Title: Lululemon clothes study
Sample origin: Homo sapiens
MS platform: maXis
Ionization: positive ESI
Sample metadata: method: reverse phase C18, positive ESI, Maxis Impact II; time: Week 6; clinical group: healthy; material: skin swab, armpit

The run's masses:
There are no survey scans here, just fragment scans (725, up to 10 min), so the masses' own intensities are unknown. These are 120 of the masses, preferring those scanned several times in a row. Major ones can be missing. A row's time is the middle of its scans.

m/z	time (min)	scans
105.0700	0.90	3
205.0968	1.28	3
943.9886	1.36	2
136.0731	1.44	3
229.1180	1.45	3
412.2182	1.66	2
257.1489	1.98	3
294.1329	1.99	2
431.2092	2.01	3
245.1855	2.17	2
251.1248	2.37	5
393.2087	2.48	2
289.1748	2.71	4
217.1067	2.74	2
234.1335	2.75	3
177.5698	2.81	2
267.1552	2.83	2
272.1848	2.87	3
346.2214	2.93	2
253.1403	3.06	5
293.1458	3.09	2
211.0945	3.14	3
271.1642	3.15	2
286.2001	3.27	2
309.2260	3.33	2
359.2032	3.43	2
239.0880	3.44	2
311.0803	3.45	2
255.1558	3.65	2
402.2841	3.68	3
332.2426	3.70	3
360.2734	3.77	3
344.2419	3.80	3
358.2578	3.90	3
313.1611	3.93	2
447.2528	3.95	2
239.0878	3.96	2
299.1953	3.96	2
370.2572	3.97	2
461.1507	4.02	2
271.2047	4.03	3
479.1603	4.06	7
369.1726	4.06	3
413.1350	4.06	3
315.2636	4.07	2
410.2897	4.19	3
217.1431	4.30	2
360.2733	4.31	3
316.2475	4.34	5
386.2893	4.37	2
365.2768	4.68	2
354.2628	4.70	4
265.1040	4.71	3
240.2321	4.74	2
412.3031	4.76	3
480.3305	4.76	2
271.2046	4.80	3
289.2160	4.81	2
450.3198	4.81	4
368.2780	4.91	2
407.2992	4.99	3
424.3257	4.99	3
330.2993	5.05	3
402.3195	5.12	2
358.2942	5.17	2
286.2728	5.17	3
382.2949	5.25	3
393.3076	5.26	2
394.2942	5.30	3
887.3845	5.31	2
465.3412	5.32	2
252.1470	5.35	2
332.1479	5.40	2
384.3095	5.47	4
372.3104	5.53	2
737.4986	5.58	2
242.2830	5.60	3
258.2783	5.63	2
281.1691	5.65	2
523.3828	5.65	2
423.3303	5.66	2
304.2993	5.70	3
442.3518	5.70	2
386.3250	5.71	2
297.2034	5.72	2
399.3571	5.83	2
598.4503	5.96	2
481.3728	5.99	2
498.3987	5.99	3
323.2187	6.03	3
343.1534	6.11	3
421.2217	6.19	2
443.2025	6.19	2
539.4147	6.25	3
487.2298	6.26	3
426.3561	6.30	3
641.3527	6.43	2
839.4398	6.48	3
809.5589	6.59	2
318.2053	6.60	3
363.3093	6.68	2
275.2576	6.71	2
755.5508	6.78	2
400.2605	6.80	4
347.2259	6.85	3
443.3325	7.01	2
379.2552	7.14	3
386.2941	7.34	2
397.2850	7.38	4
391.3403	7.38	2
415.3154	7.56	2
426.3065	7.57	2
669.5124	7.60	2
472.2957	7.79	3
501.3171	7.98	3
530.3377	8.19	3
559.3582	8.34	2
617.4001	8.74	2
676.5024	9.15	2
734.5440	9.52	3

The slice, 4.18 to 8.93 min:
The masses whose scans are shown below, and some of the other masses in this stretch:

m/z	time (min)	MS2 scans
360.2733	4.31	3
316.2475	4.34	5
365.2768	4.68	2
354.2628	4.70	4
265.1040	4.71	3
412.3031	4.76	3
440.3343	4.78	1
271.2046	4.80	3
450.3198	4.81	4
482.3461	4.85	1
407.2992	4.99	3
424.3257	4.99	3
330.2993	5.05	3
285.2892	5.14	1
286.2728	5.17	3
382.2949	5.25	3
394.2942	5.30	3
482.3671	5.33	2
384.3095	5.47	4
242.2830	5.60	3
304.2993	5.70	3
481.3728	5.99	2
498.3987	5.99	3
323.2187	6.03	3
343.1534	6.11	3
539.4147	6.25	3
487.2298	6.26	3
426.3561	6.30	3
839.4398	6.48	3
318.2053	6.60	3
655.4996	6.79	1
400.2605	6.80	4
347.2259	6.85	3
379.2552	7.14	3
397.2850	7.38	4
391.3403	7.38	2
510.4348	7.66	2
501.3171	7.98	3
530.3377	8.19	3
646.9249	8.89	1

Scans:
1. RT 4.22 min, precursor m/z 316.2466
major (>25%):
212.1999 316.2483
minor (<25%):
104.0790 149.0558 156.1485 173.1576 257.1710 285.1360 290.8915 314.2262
Best ion formula, uncertain: C17H34NO4+. A better scan would help confirm this.

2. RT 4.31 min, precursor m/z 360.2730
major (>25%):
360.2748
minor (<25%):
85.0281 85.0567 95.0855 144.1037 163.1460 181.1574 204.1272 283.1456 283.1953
Lipid: CAR 12:0;O (C19H37NO5, [M+H]+). The places of the oxygens and of any double bond are not determined.
Annotated peaks:
m/z 360.2748 C19H38NO5+ (precursor)
m/z 181.1574 C12H21O+
m/z 144.1037 C7H14NO2+
m/z 95.0855 C7H11+
m/z 85.0281 C4H5O2+

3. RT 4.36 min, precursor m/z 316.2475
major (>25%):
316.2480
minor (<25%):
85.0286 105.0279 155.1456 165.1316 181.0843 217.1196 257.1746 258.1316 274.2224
acylcarnitine; CAR 10:0; C17H33NO4; [M+H]+. The spectrum gives chain length, not branching or attachment site.
Annotated peaks:
m/z 316.2480 C17H34NO4+ (precursor)
m/z 257.1746 C14H25O4+ loss of C3H9N
m/z 85.0286 C4H5O2+

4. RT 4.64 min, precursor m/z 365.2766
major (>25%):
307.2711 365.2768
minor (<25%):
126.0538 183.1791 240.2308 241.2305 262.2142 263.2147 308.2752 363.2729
Lauramidopropyl betaine, CCCCCCCCCCCC(=O)NCCC[N+](C)(C)CC(=O)[O-] or a close isomer (C19H38N2O3, [M+Na]+). Estimated probability 0.90.
Annotated peaks:
m/z 365.2768 C19H38N2NaO3+ (precursor)
m/z 240.2308 C15H30NO+

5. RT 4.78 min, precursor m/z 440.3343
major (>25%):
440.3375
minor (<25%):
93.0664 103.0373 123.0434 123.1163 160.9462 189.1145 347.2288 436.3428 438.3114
Level 3: CAR 18:2;O | C25H45NO5 | [M+H]+.
Annotated peaks:
m/z 440.3375 C25H46NO5+ (precursor)
m/z 123.1163 C9H15+
m/z 123.0434 C7H7O2+
m/z 103.0373 C4H7O3+

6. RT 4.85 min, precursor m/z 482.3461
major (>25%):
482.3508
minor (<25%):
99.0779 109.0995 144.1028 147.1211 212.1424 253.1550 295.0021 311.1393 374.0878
[M+H]+ of CAR 20:3;O2, C27H47NO6 (rule-based lipid annotation).
Annotated peaks:
m/z 482.3508 C27H48NO6+ (precursor)
m/z 212.1424 C15H18N+
m/z 144.1028 C7H14NO2+
m/z 109.0995 C8H13+

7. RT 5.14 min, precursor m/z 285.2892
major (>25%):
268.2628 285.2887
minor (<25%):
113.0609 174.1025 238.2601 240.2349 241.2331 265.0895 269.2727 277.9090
Likely formula C17H36N2O ([M+H]+, ion C17H37N2O+). Estimated probability 0.93.
Annotated peaks:
m/z 285.2887 C17H37N2O+ (precursor)
m/z 268.2628 C17H34NO+ loss of NH3
m/z 240.2349 C15H30NO+ loss of C2H7N

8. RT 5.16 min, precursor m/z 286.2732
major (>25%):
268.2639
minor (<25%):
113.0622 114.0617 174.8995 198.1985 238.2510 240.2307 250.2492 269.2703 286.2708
Likely formula C17H35NO2 ([M+H]+, ion C17H36NO2+). Estimated probability 0.98.
Annotated peaks:
m/z 286.2708 C17H36NO2+ (precursor)
m/z 268.2639 C17H34NO+ loss of H2O
m/z 240.2307 C15H30NO+ loss of C2H6O
m/z 238.2510 C16H32N+ loss of CH4O2

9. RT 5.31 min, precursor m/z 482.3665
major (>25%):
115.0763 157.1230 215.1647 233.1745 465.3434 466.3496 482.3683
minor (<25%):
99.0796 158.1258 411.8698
Likely formula C24H48O8 ([M+NH4]+, ion C24H52NO8+). Estimated probability 0.92.
Annotated peaks:
m/z 482.3683 C24H52NO8+ (precursor)
m/z 465.3434 C24H49O8+ loss of NH3
m/z 233.1745 C12H25O4+
m/z 215.1647 C12H23O3+
m/z 157.1230 C9H17O2+
m/z 115.0763 C6H11O2+
m/z 99.0796 C6H11O+
Ranked candidates for C24H48O8 [M+NH4]+:
CCC(C)(C)C(=O)OCCCOCCCOCCCOCCCOCCCOCCCO, p=0.10
C=CCOCC(C)OCC(C)OCC(C)OCC(C)OCC(C)OCC(C)OCC(C)O (in silico), p=0.09
not listed, p=0.81

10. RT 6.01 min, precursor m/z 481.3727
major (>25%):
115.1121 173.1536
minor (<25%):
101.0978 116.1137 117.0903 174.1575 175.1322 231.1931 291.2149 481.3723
The ion is C25H53O8+. Estimated probability 1.00. Class: Organooxygen compounds.
Annotated peaks:
m/z 481.3723 C25H53O8+ (precursor)
m/z 291.2149 C15H31O5+
m/z 231.1931 C13H27O3+
m/z 175.1322 C9H19O3+
m/z 173.1536 C10H21O2+
m/z 117.0903 C6H13O2+
m/z 115.1121 C7H15O+
m/z 101.0978 C6H13O+

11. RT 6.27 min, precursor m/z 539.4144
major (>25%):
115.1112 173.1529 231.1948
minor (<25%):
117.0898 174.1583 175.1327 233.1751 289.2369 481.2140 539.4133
Likely formula C28H58O9 ([M+H]+, ion C28H59O9+). Estimated probability 0.97. Class: Organooxygen compounds.
Annotated peaks:
m/z 539.4133 C28H59O9+ (precursor)
m/z 289.2369 C16H33O4+
m/z 233.1751 C12H25O4+
m/z 231.1948 C13H27O3+
m/z 175.1327 C9H19O3+
m/z 173.1529 C10H21O2+
m/z 117.0898 C6H13O2+
m/z 115.1112 C7H15O+
Ranked candidates for C28H58O9 [M+H]+:
CCCCOC(C)COC(C)COC(C)COC(C)COC(C)COC(C)COC(C)COC(C)CO, p=0.17
CCCCOCC(C)OCC(C)OCC(C)OCC(C)OCC(C)OCC(C)OCC(C)OCC(C)O, p=0.15
not listed, p=0.68

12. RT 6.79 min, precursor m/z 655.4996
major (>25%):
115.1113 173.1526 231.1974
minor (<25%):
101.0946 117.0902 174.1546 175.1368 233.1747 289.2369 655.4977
Likely formula C34H70O11 ([M+H]+, ion C34H71O11+). Estimated probability 0.93. Class: Organooxygen compounds.
Annotated peaks:
m/z 655.4977 C34H71O11+ (precursor)
m/z 289.2369 C16H33O4+
m/z 233.1747 C12H25O4+
m/z 231.1974 C13H27O3+
m/z 173.1526 C10H21O2+
m/z 117.0902 C6H13O2+
m/z 115.1113 C7H15O+
m/z 101.0946 C6H13O+
Ranked candidates for C34H70O11 [M+H]+:
CCCCOC(C)COC(C)COC(C)COC(C)COC(C)COC(C)COC(C)COC(C)COC(C)COC(C)CO, p=0.23
CCCCOCC(C)OCC(C)OCC(C)OCC(C)OCC(C)OCC(C)OCC(C)OCC(C)OCC(C)OCC(C)O (in silico), p=0.08
not listed, p=0.69

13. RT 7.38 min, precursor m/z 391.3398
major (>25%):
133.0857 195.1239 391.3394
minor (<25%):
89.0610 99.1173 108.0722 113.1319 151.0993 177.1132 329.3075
Likely formula C22H46O5 ([M+H]+, ion C22H47O5+). Estimated probability 0.91.
Annotated peaks:
m/z 391.3394 C22H47O5+ (precursor)
m/z 329.3075 C20H41O3+ loss of C2H6O2
m/z 195.1239 C8H19O5+
m/z 113.1319 C8H17+
m/z 99.1173 C7H15+
Ranked candidates for C22H46O5 [M+H]+:
2-[2-[2-(2-tetradecoxyethoxy)ethoxy]ethoxy]ethanol, CCCCCCCCCCCCCCOCCOCCOCCOCCO, p=0.48
not listed, p=0.52

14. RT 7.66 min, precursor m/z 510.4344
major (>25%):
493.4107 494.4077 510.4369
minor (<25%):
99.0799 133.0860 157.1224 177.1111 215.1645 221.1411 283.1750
The ion is C27H60NO7+. Estimated probability 0.99.
Annotated peaks:
m/z 510.4369 C27H60NO7+ (precursor)
m/z 494.4077 C26H56NO7+ loss of CH4
m/z 493.4107 C27H57O7+ loss of NH3
m/z 283.1750 C12H27O7+
m/z 215.1645 C12H23O3+
m/z 157.1224 C9H17O2+
m/z 99.0799 C6H11O+

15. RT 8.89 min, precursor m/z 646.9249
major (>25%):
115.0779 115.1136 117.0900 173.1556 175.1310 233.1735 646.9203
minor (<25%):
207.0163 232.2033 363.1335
By mass alone: 173.1556 C10H21O2+, 115.1136 C7H15O+.

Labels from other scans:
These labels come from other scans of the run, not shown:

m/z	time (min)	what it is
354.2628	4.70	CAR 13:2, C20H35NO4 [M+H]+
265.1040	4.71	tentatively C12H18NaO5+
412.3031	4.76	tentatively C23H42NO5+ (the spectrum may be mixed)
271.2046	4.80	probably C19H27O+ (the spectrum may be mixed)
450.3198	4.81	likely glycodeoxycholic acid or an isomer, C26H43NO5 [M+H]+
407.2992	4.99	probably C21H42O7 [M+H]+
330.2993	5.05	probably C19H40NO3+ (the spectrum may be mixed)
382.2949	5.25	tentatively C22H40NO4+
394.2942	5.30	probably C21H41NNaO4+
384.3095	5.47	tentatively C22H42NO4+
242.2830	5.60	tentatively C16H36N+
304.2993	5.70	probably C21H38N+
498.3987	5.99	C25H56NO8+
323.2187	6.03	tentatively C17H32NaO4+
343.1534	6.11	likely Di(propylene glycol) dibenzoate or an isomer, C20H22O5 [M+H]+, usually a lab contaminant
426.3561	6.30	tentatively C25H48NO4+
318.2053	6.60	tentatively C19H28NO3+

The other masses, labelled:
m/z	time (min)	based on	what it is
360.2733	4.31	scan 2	CAR 12:0;O, C19H37NO5 [M+H]+
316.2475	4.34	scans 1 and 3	CAR 10:0, C17H33NO4 [M+H]+
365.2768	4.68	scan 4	Lauramidopropyl betaine or an isomer, C19H38N2O3 [M+Na]+, usually a lab contaminant
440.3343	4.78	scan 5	CAR 18:2;O, C25H45NO5 [M+H]+
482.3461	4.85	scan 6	CAR 20:3;O2, C27H47NO6 [M+H]+
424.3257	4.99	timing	probably [M+NH4]+ of the molecule that gives 407.2992 (C21H42O7)
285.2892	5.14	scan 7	probably C17H36N2O [M+H]+
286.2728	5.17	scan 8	probably C17H35NO2 [M+H]+
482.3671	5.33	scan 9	probably C24H48O8 [M+NH4]+
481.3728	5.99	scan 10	C25H53O8+
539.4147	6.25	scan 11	probably C28H58O9 [M+H]+
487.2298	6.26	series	likely a PEG-type polymer or detergent, in a series with steps of C2H4O
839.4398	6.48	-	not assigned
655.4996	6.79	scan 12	probably C34H70O11 [M+H]+
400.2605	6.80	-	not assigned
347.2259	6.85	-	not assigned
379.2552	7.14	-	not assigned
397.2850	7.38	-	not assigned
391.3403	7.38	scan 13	probably C22H46O5 [M+H]+
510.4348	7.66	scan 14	C27H60NO7+
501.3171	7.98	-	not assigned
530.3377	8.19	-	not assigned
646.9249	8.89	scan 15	not assigned

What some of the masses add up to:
- At 4.99 min, 2 masses probably come from one molecule, C21H42O7: 407.2992 [M+H]+ and 424.3257 [M+NH4]+.